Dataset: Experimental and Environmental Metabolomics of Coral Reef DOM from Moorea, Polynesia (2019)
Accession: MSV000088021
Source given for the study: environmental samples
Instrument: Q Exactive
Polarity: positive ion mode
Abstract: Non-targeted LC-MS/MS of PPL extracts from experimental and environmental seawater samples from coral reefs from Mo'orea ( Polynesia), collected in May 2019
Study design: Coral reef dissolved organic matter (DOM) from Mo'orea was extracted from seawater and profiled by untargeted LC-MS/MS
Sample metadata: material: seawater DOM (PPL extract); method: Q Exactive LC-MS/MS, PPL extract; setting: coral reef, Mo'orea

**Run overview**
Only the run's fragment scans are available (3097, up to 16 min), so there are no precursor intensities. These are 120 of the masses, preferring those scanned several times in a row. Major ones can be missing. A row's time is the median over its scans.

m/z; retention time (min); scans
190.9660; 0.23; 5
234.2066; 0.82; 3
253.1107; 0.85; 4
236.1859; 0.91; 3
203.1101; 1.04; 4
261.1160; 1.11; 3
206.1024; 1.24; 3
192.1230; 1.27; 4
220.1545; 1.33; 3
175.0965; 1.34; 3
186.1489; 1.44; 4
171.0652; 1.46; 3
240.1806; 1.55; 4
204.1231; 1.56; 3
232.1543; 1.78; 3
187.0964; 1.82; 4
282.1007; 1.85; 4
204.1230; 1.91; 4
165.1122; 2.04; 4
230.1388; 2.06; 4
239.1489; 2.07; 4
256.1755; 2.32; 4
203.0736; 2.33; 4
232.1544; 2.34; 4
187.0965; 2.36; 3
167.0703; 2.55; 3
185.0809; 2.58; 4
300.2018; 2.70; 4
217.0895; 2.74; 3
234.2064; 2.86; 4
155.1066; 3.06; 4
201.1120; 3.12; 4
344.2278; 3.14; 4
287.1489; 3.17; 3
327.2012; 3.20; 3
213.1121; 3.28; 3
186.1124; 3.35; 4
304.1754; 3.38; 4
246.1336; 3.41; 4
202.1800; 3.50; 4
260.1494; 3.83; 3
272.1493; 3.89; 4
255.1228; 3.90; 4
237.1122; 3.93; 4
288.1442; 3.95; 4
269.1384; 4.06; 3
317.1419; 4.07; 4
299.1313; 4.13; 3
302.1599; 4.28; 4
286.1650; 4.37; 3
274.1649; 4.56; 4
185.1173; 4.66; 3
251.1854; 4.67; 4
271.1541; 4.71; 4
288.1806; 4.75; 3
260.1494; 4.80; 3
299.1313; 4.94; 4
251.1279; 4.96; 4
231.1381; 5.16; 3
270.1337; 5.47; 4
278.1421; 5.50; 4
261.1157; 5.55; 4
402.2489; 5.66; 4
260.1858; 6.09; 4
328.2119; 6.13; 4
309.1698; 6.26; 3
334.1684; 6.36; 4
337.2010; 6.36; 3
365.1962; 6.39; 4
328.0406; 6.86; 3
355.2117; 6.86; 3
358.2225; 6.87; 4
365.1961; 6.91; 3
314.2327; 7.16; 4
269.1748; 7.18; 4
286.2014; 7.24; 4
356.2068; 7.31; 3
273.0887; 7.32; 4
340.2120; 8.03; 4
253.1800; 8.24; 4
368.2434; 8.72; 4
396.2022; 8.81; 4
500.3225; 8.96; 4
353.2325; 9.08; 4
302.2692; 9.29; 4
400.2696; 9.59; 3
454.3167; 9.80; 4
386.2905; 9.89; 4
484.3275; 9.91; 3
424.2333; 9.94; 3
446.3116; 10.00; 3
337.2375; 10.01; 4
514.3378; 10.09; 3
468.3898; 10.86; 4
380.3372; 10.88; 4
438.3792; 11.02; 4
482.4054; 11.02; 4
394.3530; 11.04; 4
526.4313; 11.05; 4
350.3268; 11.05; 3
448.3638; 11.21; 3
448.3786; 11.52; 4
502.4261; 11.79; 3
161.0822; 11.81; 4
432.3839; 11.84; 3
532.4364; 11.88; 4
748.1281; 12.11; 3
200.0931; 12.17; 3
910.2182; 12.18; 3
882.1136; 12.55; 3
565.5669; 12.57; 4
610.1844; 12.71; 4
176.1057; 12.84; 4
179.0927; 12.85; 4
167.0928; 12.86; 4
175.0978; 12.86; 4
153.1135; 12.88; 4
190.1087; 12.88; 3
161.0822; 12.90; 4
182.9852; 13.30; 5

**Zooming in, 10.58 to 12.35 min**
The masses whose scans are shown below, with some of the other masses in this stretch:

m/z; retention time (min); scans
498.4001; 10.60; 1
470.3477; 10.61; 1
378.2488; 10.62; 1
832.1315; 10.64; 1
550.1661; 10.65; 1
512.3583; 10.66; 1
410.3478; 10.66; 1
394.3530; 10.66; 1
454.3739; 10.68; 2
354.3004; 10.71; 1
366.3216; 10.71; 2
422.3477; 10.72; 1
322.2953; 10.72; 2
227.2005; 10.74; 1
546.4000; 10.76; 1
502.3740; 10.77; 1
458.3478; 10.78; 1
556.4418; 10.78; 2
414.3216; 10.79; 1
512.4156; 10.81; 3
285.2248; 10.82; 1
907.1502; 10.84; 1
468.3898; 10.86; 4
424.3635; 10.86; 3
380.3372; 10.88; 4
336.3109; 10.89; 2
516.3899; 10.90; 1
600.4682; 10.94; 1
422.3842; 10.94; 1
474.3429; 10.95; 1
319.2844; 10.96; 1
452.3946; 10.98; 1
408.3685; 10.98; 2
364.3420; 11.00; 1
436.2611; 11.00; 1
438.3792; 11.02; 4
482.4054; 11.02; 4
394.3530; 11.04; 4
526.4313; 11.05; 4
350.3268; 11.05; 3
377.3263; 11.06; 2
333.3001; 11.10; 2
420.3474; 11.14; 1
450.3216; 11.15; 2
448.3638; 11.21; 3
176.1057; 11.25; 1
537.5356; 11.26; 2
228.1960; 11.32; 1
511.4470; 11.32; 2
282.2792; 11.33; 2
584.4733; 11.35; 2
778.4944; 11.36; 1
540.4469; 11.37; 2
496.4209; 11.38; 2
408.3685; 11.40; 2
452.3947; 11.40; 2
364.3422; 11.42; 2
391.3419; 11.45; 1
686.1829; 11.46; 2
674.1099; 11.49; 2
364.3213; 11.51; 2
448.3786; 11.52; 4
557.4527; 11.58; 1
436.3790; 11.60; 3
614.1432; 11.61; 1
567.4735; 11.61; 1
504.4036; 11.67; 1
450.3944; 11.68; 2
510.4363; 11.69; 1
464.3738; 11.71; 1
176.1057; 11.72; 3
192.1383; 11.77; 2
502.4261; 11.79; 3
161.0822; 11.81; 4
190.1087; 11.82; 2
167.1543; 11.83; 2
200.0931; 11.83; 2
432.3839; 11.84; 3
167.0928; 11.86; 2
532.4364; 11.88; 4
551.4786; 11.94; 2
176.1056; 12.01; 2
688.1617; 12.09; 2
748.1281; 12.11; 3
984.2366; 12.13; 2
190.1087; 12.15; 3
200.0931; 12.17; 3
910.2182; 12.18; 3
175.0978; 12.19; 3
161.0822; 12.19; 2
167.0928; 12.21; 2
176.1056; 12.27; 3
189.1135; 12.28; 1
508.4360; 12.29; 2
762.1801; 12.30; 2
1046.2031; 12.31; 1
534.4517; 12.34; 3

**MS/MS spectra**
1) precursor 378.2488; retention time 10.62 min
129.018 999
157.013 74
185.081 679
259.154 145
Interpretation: [M+NH4]+ of C18H32O7; best candidate, uncertain: Tributyl citrate, CCCCOC(=O)CC(O)(CC(=O)OCCCC)C(=O)OCCCC. Confidence 0.58.
Possible structures for C18H32O7 [M+NH4]+ (probability):
- Tributyl citrate, CCCCOC(=O)CC(O)(CC(=O)OCCCC)C(=O)OCCCC, p=0.58
- tris(2-methylpropyl) 2-hydroxypropane-1,2,3-tricarboxylate, CC(C)COC(=O)CC(O)(CC(=O)OCC(C)C)C(=O)OCC(C)C, p=0.10
- CCCCOC(=O)CC(O)(CC(=O)OCC(C)C)C(=O)OCC(C)C, p=0.04
- none of these, p=0.28
Annotated peaks:
- 259.154 = C13H23O5+ loss of C5H13NO2
- 185.081 = C9H13O4+
- 157.013 = C6H5O5+
- 129.018 = C5H5O4+

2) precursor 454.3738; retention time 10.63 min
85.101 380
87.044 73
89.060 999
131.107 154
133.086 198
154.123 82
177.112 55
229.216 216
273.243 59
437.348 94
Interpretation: [M+NH4]+ of C23H48O7; a weak lead is CCCCCCCCCCCOCCOCCOCCOCCOCCOCCO or something close to it. Confidence 0.51.
Annotated peaks:
- 437.348 = C23H49O7+ loss of NH3
- 229.216 = C14H29O2+
- 177.112 = C8H17O4+
- 154.123 = C9H16NO+
- 131.107 = C7H15O2+
- 89.060 = C4H9O2+
- 87.044 = C4H7O2+
- 85.101 = C6H13+

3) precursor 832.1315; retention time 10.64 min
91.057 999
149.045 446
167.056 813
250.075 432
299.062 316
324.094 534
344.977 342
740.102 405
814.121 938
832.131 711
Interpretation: Neutral losses: H2O to 814.121. Small ions: 149.045 C5H9O5+.

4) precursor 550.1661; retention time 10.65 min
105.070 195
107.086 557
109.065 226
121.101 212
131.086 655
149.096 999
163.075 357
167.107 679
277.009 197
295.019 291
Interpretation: Small ions: 167.107 C10H15O2+, 131.086 C10H11+, 109.065 C7H9O+, 107.086 C8H11+, 105.070 C8H9+.

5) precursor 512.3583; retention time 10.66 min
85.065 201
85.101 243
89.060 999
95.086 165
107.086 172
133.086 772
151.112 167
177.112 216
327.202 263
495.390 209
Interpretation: Tentative composition C28H50NO7+. Confidence 0.56.
Possible structures for C28H46O7 [M+NH4]+ (probability):
- Pladienolide A, CCC(O)C(C)C1OC1CC(C)C=CC=C(C)C1OC(=O)CC(O)CCC(C)(O)C(O)C=CC1C, p=0.16
- CCC(O)C(C)C1OC1CC(C)C=CC=C(C)C1OC(=O)CC(O)CCC(C)(O)CCC(=O)C1C, p=0.12
- CCC(O)C(C)C1OC1CC(C)(O)C=CC=C(C)C1OC(=O)CC(O)CCC(C)(O)CC=CC1C, p=0.05
- CCC(O)C(C)C1OC1CC(C)C=CC=CC1OC(=O)C(C)C(O)CCC(C)(O)C(O)C=CC1C, p=0.04
- CCC(OC)C(C)C1OC1CC(C)C=CC=CC1OC(=O)CC(O)CCC(C)(O)C(O)C=CC1C, p=0.04
- none of these, p=0.59
Annotated peaks:
- 151.112 = C10H15O+
- 107.086 = C8H11+
- 95.086 = C7H11+
- 85.101 = C6H13+
- 85.065 = C5H9O+

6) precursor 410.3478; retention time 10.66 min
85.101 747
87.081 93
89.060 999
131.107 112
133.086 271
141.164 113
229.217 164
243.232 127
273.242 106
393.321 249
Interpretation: [M+NH4]+ of C21H44O6; a weak lead is 2-[2-[2-[2-(2-undecoxyethoxy)ethoxy]ethoxy]ethoxy]ethanol, CCCCCCCCCCCOCCOCCOCCOCCOCCO or something close to it. Confidence 0.51.
Annotated peaks:
- 393.321 = C21H45O6+ loss of NH3
- 141.164 = C10H21+
- 131.107 = C7H15O2+
- 87.081 = C5H11O+
- 85.101 = C6H13+

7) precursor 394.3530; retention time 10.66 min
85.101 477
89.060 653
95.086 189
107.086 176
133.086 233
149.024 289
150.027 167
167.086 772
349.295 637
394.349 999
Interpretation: Neutral losses: C2H7N to 349.295. Small ions: 107.086 C8H11+, 95.086 C7H11+, 89.060 C4H9O2+, 85.101 C6H13+. Commonly read as 89.060 (polyethylene glycol unit), though other structures fit.

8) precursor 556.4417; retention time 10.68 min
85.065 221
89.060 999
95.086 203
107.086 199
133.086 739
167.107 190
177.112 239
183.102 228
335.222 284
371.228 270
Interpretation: C28H62NO9+; most likely C28H58O9 as [M+NH4]+. No structure assigned. Confidence 0.90.
Possible structures for C28H58O9 [M+NH4]+ (probability):
- Octaethylene glycol monododecyl ether, CCCCCCCCCCCCOCCOCCOCCOCCOCCOCCOCCOCCO, p=0.50
- CCCCCCOCCOCCOCCOCCOCCOCCOCCOCCOCCCCCC, p=0.03
- none of these, p=0.47
Annotated peaks:
- 371.228 = C16H35O9+ loss of C12H27N
- 183.102 = C10H15O3+
- 177.112 = C8H17O4+
- 167.107 = C10H15O2+
- 107.086 = C8H11+
- 95.086 = C7H11+
- 89.060 = C4H9O2+
- 85.065 = C5H9O+

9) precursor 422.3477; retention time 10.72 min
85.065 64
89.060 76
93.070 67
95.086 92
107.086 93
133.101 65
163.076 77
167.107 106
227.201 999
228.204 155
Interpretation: [M+NH4]+ of C22H44O6; a weak lead is 2-[2-[2-(2-ethoxyethoxy)ethoxy]ethoxy]ethyl dodecanoate, CCCCCCCCCCCC(=O)OCCOCCOCCOCCOCC or something close to it. Confidence 0.55.
Annotated peaks:
- 227.201 = C14H27O2+
- 167.107 = C10H15O2+
- 163.076 = C10H11O2+
- 107.086 = C8H11+
- 95.086 = C7H11+
- 93.070 = C7H9+
- 85.065 = C5H9O+

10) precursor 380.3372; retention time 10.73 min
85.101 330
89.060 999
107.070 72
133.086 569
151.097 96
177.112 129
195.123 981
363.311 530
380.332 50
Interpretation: Likely 3,6,9,12-Tetraoxatetracosan-1-ol, CCCCCCCCCCCCOCCOCCOCCOCCO or a close isomer (C20H42O5, [M+NH4]+). Confidence 0.83. Class: Organooxygen compounds.
Annotated peaks:
- 363.311 = C20H43O5+ loss of NH3
- 195.123 = C8H19O5+ loss of C12H27N
- 151.097 = C6H15O4+
- 107.070 = C4H11O3+
- 85.101 = C6H13+

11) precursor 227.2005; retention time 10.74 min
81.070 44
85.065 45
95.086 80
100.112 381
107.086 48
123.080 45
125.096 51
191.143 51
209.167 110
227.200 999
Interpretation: Tentative composition C14H27O2+.

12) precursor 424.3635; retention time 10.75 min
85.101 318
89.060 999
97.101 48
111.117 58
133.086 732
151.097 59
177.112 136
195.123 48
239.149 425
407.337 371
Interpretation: Likely Laureth-5, CCCCCCCCCCCCOCCOCCOCCOCCOCCO or a close isomer (C22H46O6, [M+NH4]+). Confidence 0.82.
Annotated peaks:
- 407.337 = C22H47O6+ loss of NH3
- 239.149 = C10H23O6+ loss of C12H27N
- 195.123 = C8H19O5+
- 151.097 = C6H15O4+
- 111.117 = C8H15+
- 97.101 = C7H13+
- 85.101 = C6H13+

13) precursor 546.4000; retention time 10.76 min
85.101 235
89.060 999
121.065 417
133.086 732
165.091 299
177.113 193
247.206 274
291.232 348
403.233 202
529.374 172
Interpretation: [M+NH4]+ of C29H52O8; a weak lead is CCCCCCCCCc1ccc(OCCOCCOCCOCCOCCOCCOCCO)cc1 or something close to it. Confidence 0.52.
Possible structures for C29H52O8 [M+NH4]+ (probability):
- CCCCCCCCCc1ccc(OCCOCCOCCOCCOCCOCCOCCO)cc1, p=0.23
- CCCCCCC(C)(C)c1ccc(OCCOCCOCCOCCOCCOCCOCCO)cc1, p=0.11
- CCCCCCCCCc1ccccc1OCCOCCOCCOCCOCCOCCOCCO, p=0.05
- CCC(C)CCC(CC)c1ccc(OCCOCCOCCOCCOCCOCCOCCO)cc1, p=0.04
- none of these, p=0.57
Annotated peaks:
- 529.374 = C29H53O8+ loss of NH3
- 403.233 = C20H35O8+ loss of C9H21N
- 291.232 = C19H31O2+
- 247.206 = C17H27O+
- 165.091 = C10H13O2+
- 121.065 = C8H9O+
- 85.101 = C6H13+

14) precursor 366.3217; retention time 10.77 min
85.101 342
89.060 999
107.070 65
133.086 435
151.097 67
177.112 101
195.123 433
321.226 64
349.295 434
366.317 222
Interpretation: [M+NH4]+ of C19H40O5; a weak lead is 2-[2-[2-(2-undecoxyethoxy)ethoxy]ethoxy]ethanol, CCCCCCCCCCCOCCOCCOCCOCCO or something close to it. Confidence 0.51.
Possible structures for C19H40O5 [M+NH4]+ (probability):
- 2-[2-[2-(2-undecoxyethoxy)ethoxy]ethoxy]ethanol, CCCCCCCCCCCOCCOCCOCCOCCO, p=0.27
- none of these, p=0.73
Annotated peaks:
- 366.317 = C19H44NO5+ (precursor)
- 349.295 = C19H41O5+ loss of NH3
- 195.123 = C8H19O5+ loss of C11H25N
- 151.097 = C6H15O4+
- 107.070 = C4H11O3+
- 85.101 = C6H13+

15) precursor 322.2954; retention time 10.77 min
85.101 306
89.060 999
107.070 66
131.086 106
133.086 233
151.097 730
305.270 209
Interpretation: [M+NH4]+ of C17H36O4; a weak lead is 2-[2-(2-undecoxyethoxy)ethoxy]ethanol, CCCCCCCCCCCOCCOCCOCCO or something close to it. Confidence 0.68. Class: Organooxygen compounds.
Annotated peaks:
- 305.270 = C17H37O4+ loss of NH3
- 151.097 = C6H15O4+ loss of C11H25N
- 107.070 = C4H11O3+
- 85.101 = C6H13+

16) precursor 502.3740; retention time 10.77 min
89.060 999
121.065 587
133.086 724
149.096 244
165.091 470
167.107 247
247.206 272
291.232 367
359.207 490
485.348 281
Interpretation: C27H52NO7+; most likely C27H48O7 as [M+NH4]+. No structure assigned. Confidence 0.97. Class: Benzene and substituted derivatives.
Possible structures for C27H48O7 [M+NH4]+ (probability):
- CCCCCCC(C)(C)c1ccc(OCCOCCOCCOCCOCCOCCO)cc1, p=0.21
- CCCCCCCCCc1ccc(OCCOCCOCCOCCOCCOCCO)cc1, p=0.14
- none of these, p=0.65
Annotated peaks:
- 485.348 = C27H49O7+ loss of NH3
- 359.207 = C18H31O7+ loss of C9H21N
- 247.206 = C17H27O+
- 167.107 = C10H15O2+
- 165.091 = C10H13O2+
- 121.065 = C8H9O+

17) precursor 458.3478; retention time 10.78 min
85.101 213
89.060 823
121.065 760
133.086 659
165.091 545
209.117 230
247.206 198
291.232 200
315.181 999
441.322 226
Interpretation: C25H48NO6+; most likely C25H44O6 as [M+NH4]+. No structure assigned. Confidence 0.99.
Possible structures for C25H44O6 [M+NH4]+ (probability):
- CCCCCCC(C)(C)c1ccc(OCCOCCOCCOCCOCCO)cc1, p=0.28
- CCCCCCCCCc1ccc(OCCOCCOCCOCCOCCO)cc1, p=0.14
- none of these, p=0.58
Annotated peaks:
- 441.322 = C25H45O6+ loss of NH3
- 315.181 = C16H27O6+ loss of C9H21N
- 247.206 = C17H27O+
- 209.117 = C12H17O3+
- 165.091 = C10H13O2+
- 121.065 = C8H9O+
- 85.101 = C6H13+

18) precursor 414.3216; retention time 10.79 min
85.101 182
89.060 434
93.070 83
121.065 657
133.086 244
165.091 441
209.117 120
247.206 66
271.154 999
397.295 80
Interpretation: C23H44NO5+; most likely C23H40O5 as [M+NH4]+. No structure assigned. Confidence 1.00.
Annotated peaks:
- 397.295 = C23H41O5+ loss of NH3
- 271.154 = C14H23O5+ loss of C9H21N
- 209.117 = C12H17O3+
- 165.091 = C10H13O2+
- 121.065 = C8H9O+
- 93.070 = C7H9+
- 85.101 = C6H13+

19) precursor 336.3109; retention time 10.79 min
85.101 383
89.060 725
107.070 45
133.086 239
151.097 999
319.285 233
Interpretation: Likely Triethylene Glycol Monododecyl Ether, CCCCCCCCCCCCOCCOCCOCCO or a close isomer (C18H38O4, [M+NH4]+). Confidence 0.72.
Annotated peaks:
- 319.285 = C18H39O4+ loss of NH3
- 151.097 = C6H15O4+ loss of C12H27N
- 107.070 = C4H11O3+
- 85.101 = C6H13+

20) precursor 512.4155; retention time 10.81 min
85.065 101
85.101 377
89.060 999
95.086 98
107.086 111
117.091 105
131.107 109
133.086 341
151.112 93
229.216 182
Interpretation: C26H58NO8+; most likely C26H54O8 as [M+NH4]+. No structure assigned. Confidence 0.89. Class: Organooxygen compounds. This scan alone may not settle the call.
Possible structures for C26H54O8 [M+NH4]+ (probability):
- Dodecylheptaglycol, CCCCCCCCCCCCOCCOCCOCCOCCOCCOCCOCCO, p=0.20
- none of these, p=0.80
Annotated peaks:
- 229.216 = C14H29O2+
- 151.112 = C10H15O+
- 131.107 = C7H15O2+
- 117.091 = C6H13O2+
- 107.086 = C8H11+
- 95.086 = C7H11+
- 89.060 = C4H9O2+
- 85.101 = C6H13+
- 85.065 = C5H9O+

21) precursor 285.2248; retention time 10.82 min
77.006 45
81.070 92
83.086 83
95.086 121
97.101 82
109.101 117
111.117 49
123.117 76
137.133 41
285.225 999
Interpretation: C17H33OS+; most likely C17H32OS as [M+H]+. No structure assigned. Confidence 0.90.
Annotated peaks:
- 285.225 = C17H33OS+ (precursor)
- 137.133 = C10H17+ loss of C7H16OS
- 123.117 = C9H15+ loss of C8H18OS
- 111.117 = C8H15+ loss of C9H18OS
- 109.101 = C8H13+ loss of C9H20OS
- 97.101 = C7H13+ loss of C10H20OS
- 95.086 = C7H11+ loss of C10H22OS
- 83.086 = C6H11+
- 81.070 = C6H9+
- 77.006 = C2H5OS+

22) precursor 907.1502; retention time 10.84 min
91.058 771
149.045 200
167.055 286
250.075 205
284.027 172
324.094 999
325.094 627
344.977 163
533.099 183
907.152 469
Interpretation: Unassigned.

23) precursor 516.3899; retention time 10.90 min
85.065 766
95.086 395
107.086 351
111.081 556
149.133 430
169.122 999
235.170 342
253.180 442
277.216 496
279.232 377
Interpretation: C28H54NO7+; most likely C28H50O7 as [M+NH4]+. No structure assigned. Confidence 0.82.
Annotated peaks:
- 279.232 = C18H31O2+
- 277.216 = C18H29O2+
- 253.180 = C15H25O3+
- 235.170 = C15H23O2+
- 169.122 = C10H17O2+
- 149.133 = C11H17+
- 111.081 = C7H11O+
- 107.086 = C8H11+
- 95.086 = C7H11+
- 85.065 = C5H9O+

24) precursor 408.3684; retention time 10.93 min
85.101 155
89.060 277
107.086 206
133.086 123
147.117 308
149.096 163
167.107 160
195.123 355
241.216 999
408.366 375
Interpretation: C22H50NO5+; most likely C22H46O5 as [M+NH4]+. No structure assigned. This scan alone may not settle the call. Confidence 0.83.
Possible structures for C22H46O5 [M+NH4]+ (probability):
- 2-[2-[2-(2-tetradecoxyethoxy)ethoxy]ethoxy]ethanol, CCCCCCCCCCCCCCOCCOCCOCCOCCO, p=0.27
- none of these, p=0.73
Annotated peaks:
- 408.366 = C22H50NO5+ (precursor)
- 195.123 = C8H19O5+
- 167.107 = C10H15O2+
- 147.117 = C11H15+
- 107.086 = C8H11+
- 85.101 = C6H13+

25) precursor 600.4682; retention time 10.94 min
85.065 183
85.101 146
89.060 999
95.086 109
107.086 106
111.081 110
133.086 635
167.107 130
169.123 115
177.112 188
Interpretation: Likely Polidocanol, CCCCCCCCCCCCOCCOCCOCCOCCOCCOCCOCCOCCOCCO or a close isomer (C30H62O10, [M+NH4]+). Confidence 0.78.
Annotated peaks:
- 177.112 = C8H17O4+
- 169.123 = C10H17O2+
- 167.107 = C10H15O2+
- 111.081 = C7H11O+
- 107.086 = C8H11+
- 95.086 = C7H11+
- 89.060 = C4H9O2+
- 85.101 = C6H13+
- 85.065 = C5H9O+

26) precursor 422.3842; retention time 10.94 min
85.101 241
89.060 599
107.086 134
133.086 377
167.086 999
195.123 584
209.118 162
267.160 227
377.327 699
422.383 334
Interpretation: C23H52NO5+; most likely C23H48O5 as [M+NH4]+. No structure assigned. This scan alone may not settle the call. Confidence 0.71.
Possible structures for C23H48O5 [M+NH4]+ (probability):
- 2-[2-[2-(2-pentadecoxyethoxy)ethoxy]ethoxy]ethanol, CCCCCCCCCCCCCCCOCCOCCOCCOCCO, p=0.10
- none of these, p=0.90
Annotated peaks:
- 422.383 = C23H52NO5+ (precursor)
- 377.327 = C21H45O5+ loss of C2H7N
- 195.123 = C8H19O5+
- 107.086 = C8H11+
- 85.101 = C6H13+

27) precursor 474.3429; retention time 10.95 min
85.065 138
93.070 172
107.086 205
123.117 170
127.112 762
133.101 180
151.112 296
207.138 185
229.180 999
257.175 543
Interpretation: Tentative composition C25H48NO7+. Confidence 0.75.
Annotated peaks:
- 257.175 = C14H25O4+
- 229.180 = C13H25O3+
- 207.138 = C13H19O2+
- 151.112 = C10H15O+
- 127.112 = C8H15O+
- 123.117 = C9H15+
- 107.086 = C8H11+
- 93.070 = C7H9+
- 85.065 = C5H9O+

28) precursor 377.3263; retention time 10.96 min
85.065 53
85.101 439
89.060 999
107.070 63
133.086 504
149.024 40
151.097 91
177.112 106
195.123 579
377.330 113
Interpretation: [M+H]+ of C21H44O5; a weak lead is 2-[2-[2-(2-tridecoxyethoxy)ethoxy]ethoxy]ethanol, CCCCCCCCCCCCCOCCOCCOCCOCCO or something close to it. Confidence 0.61.
Annotated peaks:
- 377.330 = C21H45O5+ (precursor)
- 195.123 = C8H19O5+ loss of C13H26
- 151.097 = C6H15O4+
- 107.070 = C4H11O3+
- 85.101 = C6H13+
- 85.065 = C5H9O+

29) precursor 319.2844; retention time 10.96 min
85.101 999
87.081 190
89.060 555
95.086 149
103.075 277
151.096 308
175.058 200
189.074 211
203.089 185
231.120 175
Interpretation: Comes out with scan 19, and together they fit one molecule, C18H38O4, as [M+NH4]+ there and [M+H]+ here. [M+H]+ of C18H38O4; a weak lead is Triethylene Glycol Monododecyl Ether, CCCCCCCCCCCCOCCOCCOCCO or something close to it. Confidence 0.54.
Annotated peaks:
- 151.096 = C6H15O4+ loss of C12H24
- 103.075 = C5H11O2+
- 95.086 = C7H11+
- 87.081 = C5H11O+
- 85.101 = C6H13+

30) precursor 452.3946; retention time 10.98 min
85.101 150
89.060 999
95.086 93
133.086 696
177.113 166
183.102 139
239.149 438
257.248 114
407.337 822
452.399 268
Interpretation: [M+NH4]+ of C24H50O6; a weak lead is CCCCCCCCCCCCCCOCCOCCOCCOCCOCCO or something close to it. Confidence 0.51.
Possible structures for C24H50O6 [M+NH4]+ (probability):
- CCCCCCCCCCCCCCOCCOCCOCCOCCOCCO, p=0.27
- none of these, p=0.73
Annotated peaks:
- 452.399 = C24H54NO6+ (precursor)
- 407.337 = C22H47O6+ loss of C2H7N
- 239.149 = C10H23O6+
- 183.102 = C10H15O3+
- 95.086 = C7H11+
- 85.101 = C6H13+

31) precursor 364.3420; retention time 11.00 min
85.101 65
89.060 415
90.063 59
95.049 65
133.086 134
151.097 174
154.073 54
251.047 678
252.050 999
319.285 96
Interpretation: Tentative composition C20H46NO4+. Much of the strong signal is not assigned to this ion.

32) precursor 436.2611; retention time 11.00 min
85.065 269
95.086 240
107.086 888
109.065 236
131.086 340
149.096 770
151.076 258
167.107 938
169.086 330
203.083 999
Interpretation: Ranked ion formulas (unconfirmed): C24H39NO4P+, score 0.25. Small ions: 169.086 C9H13O3+, 167.107 C10H15O2+, 151.076 C9H11O2+, 131.086 C10H11+, 109.065 C7H9O+, 107.086 C8H11+, 95.086 C7H11+, 85.065 C5H9O+.

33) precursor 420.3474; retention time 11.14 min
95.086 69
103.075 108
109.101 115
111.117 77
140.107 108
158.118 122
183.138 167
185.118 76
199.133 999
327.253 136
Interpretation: C26H46NO3+; most likely C26H45NO3 as [M+H]+. No structure assigned. Confidence 0.81.
Annotated peaks:
- 199.133 = C11H19O3+
- 185.118 = C10H17O3+
- 183.138 = C11H19O2+
- 158.118 = C8H16NO2+
- 140.107 = C8H14NO+
- 111.117 = C8H15+
- 109.101 = C8H13+
- 103.075 = C5H11O2+
- 95.086 = C7H11+

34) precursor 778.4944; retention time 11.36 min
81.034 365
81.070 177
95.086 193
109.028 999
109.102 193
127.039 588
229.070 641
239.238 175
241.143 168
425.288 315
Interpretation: Small ions: 127.039 C6H7O3+, 109.102 C8H13+, 109.028 C6H5O2+, 95.086 C7H11+, 81.070 C6H9+, 81.034 C5H5O+.

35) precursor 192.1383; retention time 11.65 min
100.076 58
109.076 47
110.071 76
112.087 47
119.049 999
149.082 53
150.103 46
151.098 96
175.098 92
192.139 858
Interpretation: Ion formula C12H18NO+; adduct and structure open. Confidence 1.00.
Annotated peaks:
- 192.139 = C12H18NO+ (precursor)
- 119.049 = C8H7O+ loss of C4H11N
- 100.076 = C5H10NO+ loss of C7H8

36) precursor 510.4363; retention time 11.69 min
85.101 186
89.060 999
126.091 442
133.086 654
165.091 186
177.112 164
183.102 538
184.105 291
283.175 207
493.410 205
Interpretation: Ion formula C27H60NO7+; adduct and structure open. Confidence 0.98.
Annotated peaks:
- 493.410 = C27H57O7+ loss of NH3
- 283.175 = C12H27O7+
- 183.102 = C10H15O3+
- 165.091 = C10H13O2+
- 85.101 = C6H13+

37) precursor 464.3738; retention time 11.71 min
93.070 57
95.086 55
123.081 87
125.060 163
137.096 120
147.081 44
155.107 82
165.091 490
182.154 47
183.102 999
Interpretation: Ion formula C28H50NO4+; adduct and structure open. Confidence 0.91.
Annotated peaks:
- 183.102 = C10H15O3+
- 182.154 = C11H20NO+
- 165.091 = C10H13O2+
- 155.107 = C9H15O2+
- 147.081 = C10H11O+
- 137.096 = C9H13O+
- 125.060 = C7H9O2+
- 95.086 = C7H11+
- 93.070 = C7H9+

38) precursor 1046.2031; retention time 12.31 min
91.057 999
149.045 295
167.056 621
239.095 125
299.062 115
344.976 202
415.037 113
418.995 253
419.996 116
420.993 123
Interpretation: Reads as siloxane background ion. Confidence 0.95.

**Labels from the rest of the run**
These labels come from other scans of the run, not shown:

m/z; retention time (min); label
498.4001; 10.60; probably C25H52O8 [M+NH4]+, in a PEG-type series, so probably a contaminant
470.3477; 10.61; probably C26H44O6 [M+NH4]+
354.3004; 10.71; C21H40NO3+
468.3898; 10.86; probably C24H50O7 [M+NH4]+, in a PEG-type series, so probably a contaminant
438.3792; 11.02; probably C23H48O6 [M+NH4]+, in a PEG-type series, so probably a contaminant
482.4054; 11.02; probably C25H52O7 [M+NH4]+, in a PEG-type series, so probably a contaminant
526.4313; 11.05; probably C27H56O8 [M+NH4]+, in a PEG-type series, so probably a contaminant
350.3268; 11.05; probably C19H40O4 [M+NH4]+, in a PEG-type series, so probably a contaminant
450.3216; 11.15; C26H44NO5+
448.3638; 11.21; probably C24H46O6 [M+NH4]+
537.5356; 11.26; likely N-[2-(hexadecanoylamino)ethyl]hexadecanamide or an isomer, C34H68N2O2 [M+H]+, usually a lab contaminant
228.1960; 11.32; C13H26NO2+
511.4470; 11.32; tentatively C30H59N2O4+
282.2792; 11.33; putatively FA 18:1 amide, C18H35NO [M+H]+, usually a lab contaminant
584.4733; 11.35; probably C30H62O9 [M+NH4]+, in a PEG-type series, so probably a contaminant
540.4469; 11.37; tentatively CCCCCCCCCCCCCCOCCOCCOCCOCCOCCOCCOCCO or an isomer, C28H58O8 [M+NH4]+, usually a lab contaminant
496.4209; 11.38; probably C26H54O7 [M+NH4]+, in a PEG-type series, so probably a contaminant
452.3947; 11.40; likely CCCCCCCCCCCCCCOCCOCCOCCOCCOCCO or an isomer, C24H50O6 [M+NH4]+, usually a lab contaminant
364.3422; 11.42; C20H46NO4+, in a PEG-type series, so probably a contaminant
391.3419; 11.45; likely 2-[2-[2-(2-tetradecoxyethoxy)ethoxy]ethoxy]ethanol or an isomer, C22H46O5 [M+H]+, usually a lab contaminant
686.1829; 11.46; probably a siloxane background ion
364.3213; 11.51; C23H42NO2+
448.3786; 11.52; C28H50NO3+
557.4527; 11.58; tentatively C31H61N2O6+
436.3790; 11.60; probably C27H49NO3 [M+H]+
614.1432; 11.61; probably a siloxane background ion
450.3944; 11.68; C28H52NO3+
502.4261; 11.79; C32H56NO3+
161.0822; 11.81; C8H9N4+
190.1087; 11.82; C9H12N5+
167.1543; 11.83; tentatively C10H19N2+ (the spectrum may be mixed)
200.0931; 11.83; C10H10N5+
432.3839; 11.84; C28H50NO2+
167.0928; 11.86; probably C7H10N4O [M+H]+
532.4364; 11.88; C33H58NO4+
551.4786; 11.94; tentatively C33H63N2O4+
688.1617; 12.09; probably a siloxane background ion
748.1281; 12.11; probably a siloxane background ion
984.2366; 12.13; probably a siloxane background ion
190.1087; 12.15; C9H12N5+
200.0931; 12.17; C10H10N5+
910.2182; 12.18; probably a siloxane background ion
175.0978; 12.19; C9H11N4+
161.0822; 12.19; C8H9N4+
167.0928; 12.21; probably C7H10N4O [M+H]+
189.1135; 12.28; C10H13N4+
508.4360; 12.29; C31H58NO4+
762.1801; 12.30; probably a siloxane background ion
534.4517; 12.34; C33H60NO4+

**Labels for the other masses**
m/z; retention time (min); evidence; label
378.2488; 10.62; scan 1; tentatively Tributyl citrate, C18H32O7 [M+NH4]+, usually a lab contaminant
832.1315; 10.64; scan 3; unassigned
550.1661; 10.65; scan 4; unassigned
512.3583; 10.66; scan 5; tentatively C28H50NO7+
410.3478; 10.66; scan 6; tentatively 2-[2-[2-[2-(2-undecoxyethoxy)ethoxy]ethoxy]ethoxy]ethanol or an isomer, C21H44O6 [M+NH4]+, usually a lab contaminant
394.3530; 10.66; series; probably an ethoxylated polymer, one of a series 44.026 Da apart in neutral mass
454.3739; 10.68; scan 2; tentatively CCCCCCCCCCCOCCOCCOCCOCCOCCOCCO or an isomer, C23H48O7 [M+NH4]+, usually a lab contaminant
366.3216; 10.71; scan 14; tentatively 2-[2-[2-(2-undecoxyethoxy)ethoxy]ethoxy]ethanol or an isomer, C19H40O5 [M+NH4]+, usually a lab contaminant
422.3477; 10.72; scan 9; tentatively 2-[2-[2-(2-ethoxyethoxy)ethoxy]ethoxy]ethyl dodecanoate or an isomer, C22H44O6 [M+NH4]+, usually a lab contaminant
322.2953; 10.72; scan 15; tentatively 2-[2-(2-undecoxyethoxy)ethoxy]ethanol or an isomer, C17H36O4 [M+NH4]+, usually a lab contaminant
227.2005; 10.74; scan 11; tentatively C14H27O2+
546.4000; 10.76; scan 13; tentatively CCCCCCCCCc1ccc(OCCOCCOCCOCCOCCOCCOCCO)cc1 or an isomer, C29H52O8 [M+NH4]+, usually a lab contaminant
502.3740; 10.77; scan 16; probably C27H48O7 [M+NH4]+, in a PEG-type series, so probably a contaminant
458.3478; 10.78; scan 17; probably C25H44O6 [M+NH4]+, in a PEG-type series, so probably a contaminant
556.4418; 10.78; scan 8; probably C28H58O9 [M+NH4]+, in a PEG-type series, so probably a contaminant
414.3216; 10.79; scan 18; probably C23H40O5 [M+NH4]+, in a PEG-type series, so probably a contaminant
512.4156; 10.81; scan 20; probably C26H54O8 [M+NH4]+, in a PEG-type series, so probably a contaminant
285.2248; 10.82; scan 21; probably C17H32OS [M+H]+
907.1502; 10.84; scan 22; unassigned
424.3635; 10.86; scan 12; likely Laureth-5 or an isomer, C22H46O6 [M+NH4]+, usually a lab contaminant
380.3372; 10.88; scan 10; likely 3,6,9,12-Tetraoxatetracosan-1-ol or an isomer, C20H42O5 [M+NH4]+, usually a lab contaminant
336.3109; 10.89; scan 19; likely Triethylene Glycol Monododecyl Ether or an isomer, C18H38O4 [M+NH4]+, usually a lab contaminant
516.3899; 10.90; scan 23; probably C28H50O7 [M+NH4]+
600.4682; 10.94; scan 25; likely Polidocanol or an isomer, C30H62O10 [M+NH4]+, usually a lab contaminant
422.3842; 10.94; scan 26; probably C23H48O5 [M+NH4]+
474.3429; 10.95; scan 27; tentatively C25H48NO7+
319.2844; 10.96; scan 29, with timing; probably [M+H]+ of the molecule that gives 336.3109 (likely Triethylene Glycol Monododecyl Ether or an isomer), usually a lab contaminant
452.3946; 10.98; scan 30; tentatively CCCCCCCCCCCCCCOCCOCCOCCOCCOCCO or an isomer, C24H50O6 [M+NH4]+, usually a lab contaminant
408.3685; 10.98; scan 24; probably C22H46O5 [M+NH4]+, in a PEG-type series, so probably a contaminant
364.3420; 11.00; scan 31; tentatively C20H46NO4+ (the spectrum may be mixed), in a PEG-type series, so probably a contaminant
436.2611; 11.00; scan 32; unassigned
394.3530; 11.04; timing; probably [M+NH4]+ of the molecule that gives 377.3263 (C21H44O5), usually a lab contaminant
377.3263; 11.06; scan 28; tentatively 2-[2-[2-(2-tridecoxyethoxy)ethoxy]ethoxy]ethanol or an isomer, C21H44O5 [M+H]+, usually a lab contaminant
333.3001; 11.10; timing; probably [M+H]+ of the molecule that gives 350.3268 (C19H40O4), in a PEG-type series, so probably a contaminant
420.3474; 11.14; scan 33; probably C26H45NO3 [M+H]+
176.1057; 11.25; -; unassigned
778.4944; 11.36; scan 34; unassigned
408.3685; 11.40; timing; probably [M+NH4]+ of the molecule that gives 391.3419 (C22H46O5), usually a lab contaminant
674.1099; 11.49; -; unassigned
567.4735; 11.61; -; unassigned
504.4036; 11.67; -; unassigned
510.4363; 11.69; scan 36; C27H60NO7+
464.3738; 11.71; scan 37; C28H50NO4+
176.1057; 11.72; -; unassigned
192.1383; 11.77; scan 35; C12H18NO+
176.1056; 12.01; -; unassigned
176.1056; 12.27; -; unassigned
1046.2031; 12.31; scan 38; probably a siloxane background ion

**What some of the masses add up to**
- At 10.89 min, 2 masses probably come from one molecule, likely Triethylene Glycol Monododecyl Ether or an isomer (C18H38O4), usually a lab contaminant: 336.3109 [M+NH4]+ and 319.2844 [M+H]+.
- At 11.05 min, 2 masses probably come from one molecule, C19H40O4, in a PEG-type series, so probably a contaminant: 350.3268 [M+NH4]+ and 333.3001 [M+H]+.
- At 11.06 min, 2 masses probably come from one molecule, tentatively 2-[2-[2-(2-tridecoxyethoxy)ethoxy]ethoxy]ethanol or an isomer (C21H44O5), usually a lab contaminant: 377.3263 [M+H]+ and 394.3530 [M+NH4]+.
- At 11.45 min, 2 masses probably come from one molecule, likely 2-[2-[2-(2-tetradecoxyethoxy)ethoxy]ethoxy]ethanol or an isomer (C22H46O5), usually a lab contaminant: 391.3419 [M+H]+ and 408.3685 [M+NH4]+.